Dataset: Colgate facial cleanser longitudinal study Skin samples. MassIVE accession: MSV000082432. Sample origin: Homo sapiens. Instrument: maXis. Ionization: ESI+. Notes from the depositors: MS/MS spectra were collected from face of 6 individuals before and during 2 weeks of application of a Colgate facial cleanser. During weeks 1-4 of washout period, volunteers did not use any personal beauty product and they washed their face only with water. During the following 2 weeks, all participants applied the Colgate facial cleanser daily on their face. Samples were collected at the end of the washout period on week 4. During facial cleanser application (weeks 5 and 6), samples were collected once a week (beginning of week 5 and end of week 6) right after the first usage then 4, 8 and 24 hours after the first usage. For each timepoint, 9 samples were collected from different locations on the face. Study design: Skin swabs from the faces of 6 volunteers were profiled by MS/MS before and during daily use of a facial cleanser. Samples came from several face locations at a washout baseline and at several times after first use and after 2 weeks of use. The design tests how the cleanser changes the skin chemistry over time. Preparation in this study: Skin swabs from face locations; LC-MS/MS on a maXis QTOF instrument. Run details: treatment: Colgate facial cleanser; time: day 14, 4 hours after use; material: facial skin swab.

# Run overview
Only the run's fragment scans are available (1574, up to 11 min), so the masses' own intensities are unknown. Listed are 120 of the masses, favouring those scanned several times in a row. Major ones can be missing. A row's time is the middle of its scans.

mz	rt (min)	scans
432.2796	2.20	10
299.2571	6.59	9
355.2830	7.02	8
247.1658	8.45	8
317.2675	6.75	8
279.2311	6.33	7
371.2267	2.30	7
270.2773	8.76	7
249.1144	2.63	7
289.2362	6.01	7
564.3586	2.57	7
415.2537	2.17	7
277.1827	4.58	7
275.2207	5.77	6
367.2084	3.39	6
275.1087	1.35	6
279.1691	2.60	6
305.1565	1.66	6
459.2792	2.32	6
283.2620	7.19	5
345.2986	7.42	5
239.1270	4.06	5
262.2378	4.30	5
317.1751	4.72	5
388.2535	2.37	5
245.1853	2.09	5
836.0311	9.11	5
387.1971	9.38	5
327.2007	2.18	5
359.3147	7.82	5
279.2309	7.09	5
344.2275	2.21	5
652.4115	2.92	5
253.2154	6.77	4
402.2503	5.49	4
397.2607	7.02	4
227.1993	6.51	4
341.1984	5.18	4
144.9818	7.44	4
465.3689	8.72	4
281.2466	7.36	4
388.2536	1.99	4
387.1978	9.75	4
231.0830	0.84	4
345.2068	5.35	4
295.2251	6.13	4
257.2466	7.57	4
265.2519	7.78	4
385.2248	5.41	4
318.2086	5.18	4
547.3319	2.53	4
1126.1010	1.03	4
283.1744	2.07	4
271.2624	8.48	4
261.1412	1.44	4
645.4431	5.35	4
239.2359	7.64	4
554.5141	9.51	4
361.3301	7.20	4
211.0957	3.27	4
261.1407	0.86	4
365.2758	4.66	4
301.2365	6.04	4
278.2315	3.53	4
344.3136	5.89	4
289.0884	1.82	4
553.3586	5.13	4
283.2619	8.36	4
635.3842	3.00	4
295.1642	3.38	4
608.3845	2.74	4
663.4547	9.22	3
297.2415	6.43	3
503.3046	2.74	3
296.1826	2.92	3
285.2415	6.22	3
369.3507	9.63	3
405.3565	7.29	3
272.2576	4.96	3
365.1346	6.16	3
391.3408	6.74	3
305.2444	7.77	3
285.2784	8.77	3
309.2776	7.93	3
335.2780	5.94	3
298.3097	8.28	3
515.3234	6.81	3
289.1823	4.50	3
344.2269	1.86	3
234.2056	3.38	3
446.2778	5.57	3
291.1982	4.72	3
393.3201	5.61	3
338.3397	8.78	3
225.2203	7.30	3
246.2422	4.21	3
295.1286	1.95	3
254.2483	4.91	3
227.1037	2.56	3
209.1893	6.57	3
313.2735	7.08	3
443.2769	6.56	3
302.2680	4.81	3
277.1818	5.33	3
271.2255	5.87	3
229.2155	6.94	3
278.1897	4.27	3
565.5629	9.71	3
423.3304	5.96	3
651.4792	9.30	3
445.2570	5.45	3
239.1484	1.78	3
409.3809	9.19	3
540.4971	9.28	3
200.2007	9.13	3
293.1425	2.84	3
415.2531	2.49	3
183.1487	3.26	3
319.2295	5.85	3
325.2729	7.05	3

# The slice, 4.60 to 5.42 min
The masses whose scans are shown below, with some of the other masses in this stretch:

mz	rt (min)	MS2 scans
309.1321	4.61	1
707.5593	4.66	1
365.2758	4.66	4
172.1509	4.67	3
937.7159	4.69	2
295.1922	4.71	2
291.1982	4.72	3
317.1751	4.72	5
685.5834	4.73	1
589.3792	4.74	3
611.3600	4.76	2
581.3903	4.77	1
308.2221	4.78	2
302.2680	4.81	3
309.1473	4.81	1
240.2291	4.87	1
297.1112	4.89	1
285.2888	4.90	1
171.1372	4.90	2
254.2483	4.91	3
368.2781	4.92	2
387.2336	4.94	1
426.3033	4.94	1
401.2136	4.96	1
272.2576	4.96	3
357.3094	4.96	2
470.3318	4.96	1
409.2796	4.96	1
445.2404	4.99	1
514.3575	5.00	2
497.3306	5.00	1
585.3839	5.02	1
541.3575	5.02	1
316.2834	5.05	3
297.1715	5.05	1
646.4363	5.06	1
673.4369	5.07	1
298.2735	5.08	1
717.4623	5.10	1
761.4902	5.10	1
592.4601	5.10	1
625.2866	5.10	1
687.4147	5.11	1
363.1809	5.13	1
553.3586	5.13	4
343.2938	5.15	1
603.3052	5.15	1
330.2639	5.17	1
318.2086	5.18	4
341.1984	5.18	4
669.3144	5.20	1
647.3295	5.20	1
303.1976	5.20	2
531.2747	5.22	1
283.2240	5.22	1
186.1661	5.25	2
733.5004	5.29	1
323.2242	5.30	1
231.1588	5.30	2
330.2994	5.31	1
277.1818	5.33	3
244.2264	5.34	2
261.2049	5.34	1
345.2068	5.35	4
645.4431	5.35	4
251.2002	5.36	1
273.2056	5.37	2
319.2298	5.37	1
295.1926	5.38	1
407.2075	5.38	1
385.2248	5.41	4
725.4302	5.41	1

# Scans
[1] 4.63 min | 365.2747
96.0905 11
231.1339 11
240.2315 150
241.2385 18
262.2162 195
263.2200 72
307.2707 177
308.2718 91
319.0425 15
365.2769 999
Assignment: [M+Na]+ of C19H38N2O3: Lauramidopropyl betaine, CCCCCCCCCCCC(=O)NCCC[N+](C)(C)CC(=O)[O-], or an isomer much like it. Class: Carboxylic acids and derivatives.
Fragment ions: m/z 240.2315 C15H30NO+; m/z 262.2162 C17H28NO+; m/z 307.2707 C17H36N2NaO+; m/z 365.2769 precursor

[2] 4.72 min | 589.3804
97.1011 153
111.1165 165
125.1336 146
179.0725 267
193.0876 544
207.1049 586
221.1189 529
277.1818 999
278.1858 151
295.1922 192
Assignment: The ion is C28H61O8S2+.
Fragment ions: m/z 97.1011 C7H13+; m/z 111.1165 C8H15+; m/z 179.0725 C7H15O3S+; m/z 193.0876 C8H17O3S+; m/z 207.1049 C9H19O3S+; m/z 221.1189 C10H21O3S+; m/z 277.1818 C14H29O3S+

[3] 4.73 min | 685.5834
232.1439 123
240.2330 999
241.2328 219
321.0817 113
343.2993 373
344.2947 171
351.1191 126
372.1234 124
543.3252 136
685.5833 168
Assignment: Appears at about the same time as scan 1, and the two masses fit one molecule, C19H38N2O3, as [M+Na]+ there and [2M+H]+ here. That would make the ion C38H77N4O6+.
Fragment ions: m/z 232.1439 C13H18N3O+; m/z 240.2330 C15H30NO+; m/z 343.2993 C24H39O+; m/z 344.2947 C23H38NO+; m/z 685.5833 precursor

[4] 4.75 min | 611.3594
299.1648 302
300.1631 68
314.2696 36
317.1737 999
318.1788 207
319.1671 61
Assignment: Best ion formula, uncertain: C28H60NaO8S2+.

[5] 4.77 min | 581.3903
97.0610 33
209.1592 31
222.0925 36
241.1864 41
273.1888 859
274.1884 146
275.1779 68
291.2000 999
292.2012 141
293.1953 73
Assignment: Best ion formula, uncertain: C30H61O6S2+.
Fragment ions: m/z 273.1888 C15H29O2S+; m/z 291.2000 C15H31O3S+

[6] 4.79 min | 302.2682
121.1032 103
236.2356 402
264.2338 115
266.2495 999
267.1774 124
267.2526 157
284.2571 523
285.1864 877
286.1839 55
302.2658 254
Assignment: Likely formula C17H35NO3 ([M+H]+, ion C17H36NO3+).
Fragment ions: m/z 236.2356 C16H30N+; m/z 266.2495 C17H32NO+; m/z 284.2571 C17H34NO2+; m/z 302.2658 precursor

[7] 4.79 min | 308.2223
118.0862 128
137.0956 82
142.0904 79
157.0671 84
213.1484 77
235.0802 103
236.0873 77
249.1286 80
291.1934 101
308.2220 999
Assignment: Best ion formula, uncertain: C18H30NO3+.

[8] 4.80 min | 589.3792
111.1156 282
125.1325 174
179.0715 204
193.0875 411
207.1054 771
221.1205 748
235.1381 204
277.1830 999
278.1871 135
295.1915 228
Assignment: The ion is C28H61O8S2+.
Fragment ions: m/z 111.1156 C8H15+; m/z 125.1325 C9H17+; m/z 193.0875 C8H17O3S+; m/z 207.1054 C9H19O3S+; m/z 221.1205 C10H21O3S+; m/z 277.1830 C14H29O3S+

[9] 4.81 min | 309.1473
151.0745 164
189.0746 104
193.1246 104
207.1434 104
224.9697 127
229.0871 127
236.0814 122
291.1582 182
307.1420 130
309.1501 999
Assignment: Best ion formula, uncertain: C20H21O3+. This scan alone may not settle the call.

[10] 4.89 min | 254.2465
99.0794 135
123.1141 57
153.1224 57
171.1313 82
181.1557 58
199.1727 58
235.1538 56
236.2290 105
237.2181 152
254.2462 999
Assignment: Best ion formula, uncertain: C16H32NO+. This scan alone may not settle the call.

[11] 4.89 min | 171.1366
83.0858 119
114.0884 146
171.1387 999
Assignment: Best ion formula, uncertain: C10H19O2+. This scan alone may not settle the call.

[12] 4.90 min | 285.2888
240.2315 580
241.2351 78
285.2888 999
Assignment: [M+H]+ of C17H36N2O; probably N-[3-(Dimethylamino)propyl]dodecanamide, CCCCCCCCCCCC(=O)NCCCN(C)C or a near isomer. Class: Fatty Acyls.
Fragment ions: m/z 240.2315 C15H30NO+; m/z 285.2888 precursor

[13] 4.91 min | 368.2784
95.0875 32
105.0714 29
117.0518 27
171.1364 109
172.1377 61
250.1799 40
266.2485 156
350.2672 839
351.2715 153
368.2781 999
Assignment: Best ion formula, uncertain: C21H38NO4+.
Fragment ions: m/z 171.1364 C10H19O2+; m/z 250.1799 C15H24NO2+; m/z 266.2485 C17H32NO+; m/z 350.2672 C21H36NO3+; m/z 368.2781 precursor

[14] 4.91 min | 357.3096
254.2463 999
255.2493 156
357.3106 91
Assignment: Likely formula C20H40N2O3 ([M+H]+, ion C20H41N2O3+). This scan alone may not settle the call.
Fragment ions: m/z 254.2463 C16H32NO+; m/z 357.3106 precursor
Structure candidates for C20H40N2O3 [M+H]+, most likely first: carboxymethyl-dimethyl-[3-(tridecanoylamino)propyl]azanium, CCCCCCCCCCCCC(=O)NCCC[N+](C)(C)CC(=O)[O-] (0.14); CCCCCCCCCCCCCC(=O)NCC[N+](C)(C)CC(=O)[O-] (in silico) (0.04); none of these (0.82)

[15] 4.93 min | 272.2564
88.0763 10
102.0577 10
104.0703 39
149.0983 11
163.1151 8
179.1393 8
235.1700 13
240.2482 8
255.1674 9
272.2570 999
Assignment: The ion is C16H34NO2+. This scan alone may not settle the call.

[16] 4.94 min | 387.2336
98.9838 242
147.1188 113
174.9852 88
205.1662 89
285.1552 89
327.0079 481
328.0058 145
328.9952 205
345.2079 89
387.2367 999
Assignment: The ion is C18H36NaO7+. This ion alone may not settle the call.

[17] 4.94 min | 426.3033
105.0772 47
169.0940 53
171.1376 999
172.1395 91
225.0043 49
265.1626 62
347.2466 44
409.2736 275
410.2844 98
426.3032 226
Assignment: Likely formula C20H40O8 ([M+NH4]+, ion C20H44NO8+). Class: Fatty Acyls.
Fragment ions: m/z 171.1376 C10H19O2+; m/z 265.1626 C12H25O6+; m/z 426.3032 precursor
Structure candidates for C20H40O8 [M+NH4]+, most likely first: CCCCCCCC(=O)OCCOCCOCCOCCOCCOCCO (0.32); CCCCC(CC)C(=O)OCCOCCOCCOCCOCCOCCO (0.26); none of these (0.42)

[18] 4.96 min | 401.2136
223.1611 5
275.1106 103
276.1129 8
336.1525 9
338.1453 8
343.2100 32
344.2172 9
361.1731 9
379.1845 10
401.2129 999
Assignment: Likely formula C18H34O8 ([M+Na]+, ion C18H34NaO8+). Class: Carboxylic acids and derivatives.
Structure candidates for C18H34O8 [M+Na]+, most likely first: CCCCCCCC(=O)OCCOCCOCCOCCOCC(=O)O (0.45); CCCCC(CC)C(=O)OCCOCCOCCOCCOCC(=O)O (0.19); none of these (0.36)

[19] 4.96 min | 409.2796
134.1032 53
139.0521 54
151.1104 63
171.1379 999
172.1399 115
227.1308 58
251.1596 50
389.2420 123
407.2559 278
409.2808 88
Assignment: Elutes with scan 17, and the two masses fit one molecule, C20H40O8, as [M+NH4]+ there and [M+H]+ here. So this ion is probably C20H41O8+.
Fragment ions: m/z 151.1104 C10H15O+; m/z 171.1379 C10H19O2+; m/z 409.2808 precursor
Structure candidates for C20H40O8 [M+H]+, most likely first: CCCCCCCC(=O)OCCOCCOCCOCCOCCOCCO (0.42); none of these (0.58)

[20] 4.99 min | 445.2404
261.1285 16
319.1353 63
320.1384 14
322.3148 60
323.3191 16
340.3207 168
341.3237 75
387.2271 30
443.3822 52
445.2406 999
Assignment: The ion is C20H38NaO9+. This scan alone may not settle the call.

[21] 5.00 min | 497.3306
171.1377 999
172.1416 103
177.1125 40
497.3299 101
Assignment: Best ion formula, uncertain: C24H49O10+.
Fragment ions: m/z 171.1377 C10H19O2+; m/z 177.1125 C8H17O4+; m/z 497.3299 precursor

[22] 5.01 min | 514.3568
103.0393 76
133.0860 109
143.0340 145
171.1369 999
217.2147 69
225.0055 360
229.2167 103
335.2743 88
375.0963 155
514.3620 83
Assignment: Likely formula C24H48O10 ([M+NH4]+, ion C24H52NO10+). Class: Fatty Acyls. This scan alone may not settle the call.
Fragment ions: m/z 103.0393 C4H7O3+; m/z 133.0860 C6H13O3+; m/z 143.0340 C6H7O4+; m/z 171.1369 C10H19O2+; m/z 217.2147 C13H29O2+; m/z 229.2167 C14H29O2+; m/z 514.3620 precursor
Structure candidates for C24H48O10 [M+NH4]+, most likely first: CCCCCCCC(=O)OCCOCCOCCOCCOCCOCCOCCOCCO (0.38); CCCCC(CC)C(=O)OCCOCCOCCOCCOCCOCCOCCOCCO (0.21); none of these (0.41)

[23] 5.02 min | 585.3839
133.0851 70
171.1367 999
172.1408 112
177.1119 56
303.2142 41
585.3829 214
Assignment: [M+H]+ of C28H56O12; best candidate, uncertain: CCCCCCCC(=O)OCCOCCOCCOCCOCCOCCOCCOCCOCCOCCO.
Fragment ions: m/z 133.0851 C6H13O3+; m/z 171.1367 C10H19O2+; m/z 177.1119 C8H17O4+; m/z 303.2142 C16H31O5+; m/z 585.3829 precursor
Structure candidates for C28H56O12 [M+H]+, most likely first: CCCCCCCC(=O)OCCOCCOCCOCCOCCOCCOCCOCCOCCOCCO (0.55); CCCCC(CC)C(=O)OCCOCCOCCOCCOCCOCCOCCOCCOCCOCCO (0.11); none of these (0.34)

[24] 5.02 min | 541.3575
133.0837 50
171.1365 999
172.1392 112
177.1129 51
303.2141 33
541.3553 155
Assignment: [M+H]+ of C26H52O11; best candidate, uncertain: CCCCCCCC(=O)OCCOCCOCCOCCOCCOCCOCCOCCOCCO. Class: Fatty Acyls.
Fragment ions: m/z 171.1365 C10H19O2+; m/z 177.1129 C8H17O4+; m/z 541.3553 precursor
Structure candidates for C26H52O11 [M+H]+, most likely first: CCCCCCCC(=O)OCCOCCOCCOCCOCCOCCOCCOCCOCCO (0.52); CCCCC(CC)C(=O)OCCOCCOCCOCCOCCOCCOCCOCCOCCO (0.14); none of these (0.34)

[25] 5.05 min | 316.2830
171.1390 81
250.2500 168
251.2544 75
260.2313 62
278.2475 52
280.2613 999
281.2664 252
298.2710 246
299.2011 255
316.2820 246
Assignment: Likely formula C18H37NO3 ([M+H]+, ion C18H38NO3+).
Fragment ions: m/z 171.1390 C10H19O2+; m/z 280.2613 C18H34NO+; m/z 316.2820 precursor

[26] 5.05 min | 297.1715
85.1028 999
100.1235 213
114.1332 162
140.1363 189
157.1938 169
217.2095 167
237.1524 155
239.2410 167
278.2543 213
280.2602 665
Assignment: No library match. Formula: undetermined. Fragments with one fitting formula: 157.1938 C11H25+.

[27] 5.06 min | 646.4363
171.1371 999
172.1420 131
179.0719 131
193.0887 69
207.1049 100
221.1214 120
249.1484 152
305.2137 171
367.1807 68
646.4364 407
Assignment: Best ion formula, uncertain: C30H64NO13+. This ion alone may not settle the call.
Fragment ions: m/z 171.1371 C10H19O2+; m/z 249.1484 C15H21O3+; m/z 646.4364 precursor

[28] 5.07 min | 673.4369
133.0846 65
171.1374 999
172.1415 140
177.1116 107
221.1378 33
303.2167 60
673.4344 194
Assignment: [M+H]+ of C32H64O14; best candidate, uncertain: CCCCCCCC(=O)OCCOCCOCCOCCOCCOCCOCCOCCOCCOCCOCCOCCO. Class: Fatty Acyls.
Fragment ions: m/z 133.0846 C6H13O3+; m/z 171.1374 C10H19O2+; m/z 177.1116 C8H17O4+; m/z 303.2167 C16H31O5+; m/z 673.4344 precursor
Structure candidates for C32H64O14 [M+H]+, most likely first: CCCCCCCC(=O)OCCOCCOCCOCCOCCOCCOCCOCCOCCOCCOCCOCCO (0.67); CCCCC(CC)C(=O)OCCOCCOCCOCCOCCOCCOCCOCCOCCOCCOCCOCCO (0.08); none of these (0.25)

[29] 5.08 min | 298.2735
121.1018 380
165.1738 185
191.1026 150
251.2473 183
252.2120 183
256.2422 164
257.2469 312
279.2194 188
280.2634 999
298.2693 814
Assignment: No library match. Tentative formulas, best first: C18H36NO2+, score 0.91. If right, neutral C18H35NO2, [M+H]+. Under C18H36NO2+: fragment formulas: 280.2634 C18H34NO+, 257.2469 C16H33O2+, 121.1018 C9H13+. Precursor loses H2O to 280.2634.

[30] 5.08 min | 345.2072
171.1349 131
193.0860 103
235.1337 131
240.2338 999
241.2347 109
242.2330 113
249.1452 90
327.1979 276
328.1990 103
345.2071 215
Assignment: Best ion formula, uncertain: C21H29O4+. This scan alone may not settle the call. Some main peaks are unassigned, so the spectrum may be mixed.

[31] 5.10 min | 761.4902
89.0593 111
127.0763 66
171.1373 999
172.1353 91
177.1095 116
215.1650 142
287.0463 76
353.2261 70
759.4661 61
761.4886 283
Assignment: Best ion formula, uncertain: C36H73O16+.
Fragment ions: m/z 89.0593 C4H9O2+; m/z 127.0763 C7H11O2+; m/z 171.1373 C10H19O2+; m/z 215.1650 C12H23O3+; m/z 353.2261 C27H29+; m/z 761.4886 precursor
Structure candidates for C36H72O16 [M+H]+, most likely first: CCCCC(CC)C(=O)OCCOCCOCCOCCOCCOCCOCCOCCOCCOCCOCCOCCOCCOCCO (0.14); CCCCCCCC(=O)OCCOCCOCCOCCOCCOCCOCCOCCOCCOCCOCCOCCOCCOCCO (0.09); none of these (0.77)

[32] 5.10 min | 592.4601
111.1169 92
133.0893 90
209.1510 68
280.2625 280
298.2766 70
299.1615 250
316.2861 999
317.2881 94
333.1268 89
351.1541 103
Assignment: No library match. Formula: undetermined. Fragments with one fitting formula: 111.1169 C8H15+.

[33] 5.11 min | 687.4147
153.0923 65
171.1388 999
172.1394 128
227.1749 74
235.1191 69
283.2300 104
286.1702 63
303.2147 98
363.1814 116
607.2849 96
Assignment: Best ion formula, uncertain: C32H63O15+.
Fragment ions: m/z 171.1388 C10H19O2+; m/z 235.1191 C10H19O6+; m/z 303.2147 C16H31O5+; m/z 363.1814 C20H27O6+

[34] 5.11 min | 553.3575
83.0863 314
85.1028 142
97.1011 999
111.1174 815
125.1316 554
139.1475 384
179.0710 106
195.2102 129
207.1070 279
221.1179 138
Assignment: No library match. Formula: undetermined. Fragments with one fitting formula: 139.1475 C10H19+, 125.1316 C9H17+, 111.1174 C8H15+, 97.1011 C7H13+, 83.0863 C6H11+.

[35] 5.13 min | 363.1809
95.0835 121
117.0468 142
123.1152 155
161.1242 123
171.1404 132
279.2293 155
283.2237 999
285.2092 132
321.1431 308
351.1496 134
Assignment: Best ion formula, uncertain: C15H32NaO6S+. This scan alone may not settle the call.

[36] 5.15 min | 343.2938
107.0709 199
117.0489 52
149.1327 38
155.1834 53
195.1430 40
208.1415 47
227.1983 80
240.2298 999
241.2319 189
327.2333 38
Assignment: Best ion formula, uncertain: C19H39N2O3+. Class: Carboxylic acids and derivatives.
Fragment ions: m/z 107.0709 C4H11O3+; m/z 227.1983 C14H27O2+; m/z 240.2298 C15H30NO+

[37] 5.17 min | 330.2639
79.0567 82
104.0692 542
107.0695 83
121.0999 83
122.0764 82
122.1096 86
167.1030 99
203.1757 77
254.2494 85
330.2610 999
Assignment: Likely formula C18H35NO4 ([M+H]+, ion C18H36NO4+).
Fragment ions: m/z 104.0692 C4H10NO2+; m/z 107.0695 C4H11O3+; m/z 121.0999 C9H13+; m/z 254.2494 C16H32NO+; m/z 330.2610 precursor

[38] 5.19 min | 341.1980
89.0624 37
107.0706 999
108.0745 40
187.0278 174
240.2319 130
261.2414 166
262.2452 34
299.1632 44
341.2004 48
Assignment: [M+H]+ of C15H32O6S; a weak lead is 2-(2-undecoxyethoxy)ethyl hydrogen sulfate, CCCCCCCCCCCOCCOCCOS(=O)(=O)O or something close to it. Class: Organic sulfuric acids and derivatives.
Fragment ions: m/z 107.0706 C4H11O3+; m/z 187.0278 C4H11O6S+; m/z 261.2414 C15H33O3+; m/z 341.2004 precursor

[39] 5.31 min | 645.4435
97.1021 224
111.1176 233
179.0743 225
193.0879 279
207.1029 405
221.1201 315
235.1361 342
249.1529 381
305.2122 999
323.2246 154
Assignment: The ion is C32H69O8S2+.
Fragment ions: m/z 97.1021 C7H13+; m/z 111.1176 C8H15+; m/z 179.0743 C7H15O3S+; m/z 193.0879 C8H17O3S+; m/z 221.1201 C10H21O3S+; m/z 235.1361 C11H23O3S+; m/z 249.1529 C12H25O3S+; m/z 323.2246 C16H35O4S+

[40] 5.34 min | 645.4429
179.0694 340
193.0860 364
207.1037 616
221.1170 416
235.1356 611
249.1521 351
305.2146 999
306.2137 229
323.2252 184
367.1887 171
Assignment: The ion is C32H69O8S2+.
Fragment ions: m/z 179.0694 C10H11O3+; m/z 193.0860 C11H13O3+; m/z 207.1037 C9H19O3S+; m/z 221.1170 C13H17O3+; m/z 235.1356 C11H23O3S+; m/z 249.1521 C12H25O3S+; m/z 305.2146 C16H33O3S+; m/z 323.2252 C16H35O4S+

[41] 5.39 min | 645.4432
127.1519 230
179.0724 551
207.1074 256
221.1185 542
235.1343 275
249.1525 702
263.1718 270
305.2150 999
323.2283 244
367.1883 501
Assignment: The ion is C32H69O8S2+.
Fragment ions: m/z 179.0724 C7H15O3S+; m/z 249.1525 C12H25O3S+; m/z 305.2150 C16H33O3S+

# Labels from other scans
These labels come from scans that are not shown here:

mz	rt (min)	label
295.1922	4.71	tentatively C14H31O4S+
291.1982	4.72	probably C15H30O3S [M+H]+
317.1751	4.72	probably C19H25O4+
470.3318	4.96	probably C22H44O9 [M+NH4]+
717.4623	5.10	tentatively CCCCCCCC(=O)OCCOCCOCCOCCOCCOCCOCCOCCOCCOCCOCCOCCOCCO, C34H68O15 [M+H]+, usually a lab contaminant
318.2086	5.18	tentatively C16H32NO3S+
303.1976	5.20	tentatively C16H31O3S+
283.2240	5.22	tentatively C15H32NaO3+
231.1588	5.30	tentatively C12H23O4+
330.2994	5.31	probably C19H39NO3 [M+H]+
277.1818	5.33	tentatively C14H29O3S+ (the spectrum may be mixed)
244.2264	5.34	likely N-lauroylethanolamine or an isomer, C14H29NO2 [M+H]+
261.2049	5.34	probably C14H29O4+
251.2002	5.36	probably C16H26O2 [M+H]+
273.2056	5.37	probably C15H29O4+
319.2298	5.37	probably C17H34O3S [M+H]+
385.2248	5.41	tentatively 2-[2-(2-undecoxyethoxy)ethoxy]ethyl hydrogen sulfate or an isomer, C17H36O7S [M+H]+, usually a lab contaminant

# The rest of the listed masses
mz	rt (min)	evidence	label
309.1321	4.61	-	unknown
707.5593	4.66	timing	probably [2M+Na]+ of the molecule that gives 365.2758 (Lauramidopropyl betaine or an isomer), usually a lab contaminant
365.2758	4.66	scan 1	Lauramidopropyl betaine or an isomer, C19H38N2O3 [M+Na]+, usually a lab contaminant
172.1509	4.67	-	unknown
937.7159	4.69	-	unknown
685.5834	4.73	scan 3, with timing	probably [2M+H]+ of the molecule that gives 365.2758 (Lauramidopropyl betaine or an isomer), usually a lab contaminant
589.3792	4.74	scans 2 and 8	C28H61O8S2+
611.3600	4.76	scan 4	tentatively C28H60NaO8S2+
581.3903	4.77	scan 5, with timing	probably [2M+H]+ of the molecule that gives 291.1982 (C15H30O3S)
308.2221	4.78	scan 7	tentatively C18H30NO3+
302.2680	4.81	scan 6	probably C17H35NO3 [M+H]+
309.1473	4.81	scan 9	tentatively C20H21O3+
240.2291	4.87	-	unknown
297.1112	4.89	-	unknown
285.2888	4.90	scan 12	likely N-[3-(Dimethylamino)propyl]dodecanamide or an isomer, C17H36N2O [M+H]+, usually a lab contaminant
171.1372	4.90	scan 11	tentatively C10H19O2+
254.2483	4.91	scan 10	tentatively C16H32NO+
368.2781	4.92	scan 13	tentatively C21H38NO4+
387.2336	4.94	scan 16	probably C18H36NaO7+
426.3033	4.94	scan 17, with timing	probably [M+NH4]+ of the molecule that gives 409.2796 (C20H40O8)
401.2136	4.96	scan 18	probably C18H34O8 [M+Na]+
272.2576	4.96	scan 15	probably C16H34NO2+
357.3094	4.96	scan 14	probably C20H40N2O3 [M+H]+
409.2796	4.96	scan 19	probably C20H40O8 [M+H]+
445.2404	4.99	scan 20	probably C20H38NaO9+
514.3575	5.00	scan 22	probably C24H48O10 [M+NH4]+
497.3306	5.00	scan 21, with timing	probably [M+H]+ of the molecule that gives 514.3575 (C24H48O10)
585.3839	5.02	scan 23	tentatively CCCCCCCC(=O)OCCOCCOCCOCCOCCOCCOCCOCCOCCOCCO, C28H56O12 [M+H]+, usually a lab contaminant
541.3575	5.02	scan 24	tentatively CCCCCCCC(=O)OCCOCCOCCOCCOCCOCCOCCOCCOCCO, C26H52O11 [M+H]+, usually a lab contaminant
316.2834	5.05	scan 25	probably C18H37NO3 [M+H]+
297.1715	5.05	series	probably an ethoxylated polymer, in a series 44.026 Da apart in neutral mass
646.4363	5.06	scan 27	tentatively C30H64NO13+
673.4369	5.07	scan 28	tentatively CCCCCCCC(=O)OCCOCCOCCOCCOCCOCCOCCOCCOCCOCCOCCOCCO, C32H64O14 [M+H]+, usually a lab contaminant
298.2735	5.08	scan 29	unknown
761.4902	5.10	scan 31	tentatively C36H73O16+
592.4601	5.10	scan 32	unknown
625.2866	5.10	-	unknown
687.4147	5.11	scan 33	tentatively C32H63O15+
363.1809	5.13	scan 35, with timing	probably [M+Na]+ of the molecule that gives 341.1984 (tentatively 2-(2-undecoxyethoxy)ethyl hydrogen sulfate or an isomer), usually a lab contaminant
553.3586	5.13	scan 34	unknown
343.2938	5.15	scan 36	tentatively C19H39N2O3+
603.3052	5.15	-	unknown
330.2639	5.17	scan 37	probably C18H35NO4 [M+H]+
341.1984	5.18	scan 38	tentatively 2-(2-undecoxyethoxy)ethyl hydrogen sulfate or an isomer, C15H32O6S [M+H]+, usually a lab contaminant
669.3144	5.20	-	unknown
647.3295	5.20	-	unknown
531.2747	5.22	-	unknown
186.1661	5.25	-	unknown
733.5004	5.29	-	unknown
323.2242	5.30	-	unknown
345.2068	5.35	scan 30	tentatively C21H29O4+ (the spectrum may be mixed)
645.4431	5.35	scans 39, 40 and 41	C32H69O8S2+
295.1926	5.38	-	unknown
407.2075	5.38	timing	probably [M+Na]+ of the molecule that gives 385.2248 (C17H36O7S), usually a lab contaminant
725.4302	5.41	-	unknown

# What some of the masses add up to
- At 4.66 min, 3 masses probably come from one molecule, Lauramidopropyl betaine or an isomer (C19H38N2O3), usually a lab contaminant: 365.2758 [M+Na]+, 685.5834 [2M+H]+ and 707.5593 [2M+Na]+.
- At 4.72 min, 2 masses probably come from one molecule, C15H30O3S: 291.1982 [M+H]+ and 581.3903 [2M+H]+.
- At 4.96 min, 2 masses probably come from one molecule, C20H40O8: 409.2796 [M+H]+ and 426.3033 [M+NH4]+.
- At 5.00 min, 2 masses probably come from one molecule, C24H48O10: 514.3575 [M+NH4]+ and 497.3306 [M+H]+.
- At 5.18 min, 2 masses probably come from one molecule, tentatively 2-(2-undecoxyethoxy)ethyl hydrogen sulfate or an isomer (C15H32O6S), usually a lab contaminant: 341.1984 [M+H]+ and 363.1809 [M+Na]+.
- At 5.41 min, 2 masses probably come from one molecule, tentatively 2-[2-(2-undecoxyethoxy)ethoxy]ethyl hydrogen sulfate or an isomer (C17H36O7S), usually a lab contaminant: 385.2248 [M+H]+ and 407.2075 [M+Na]+.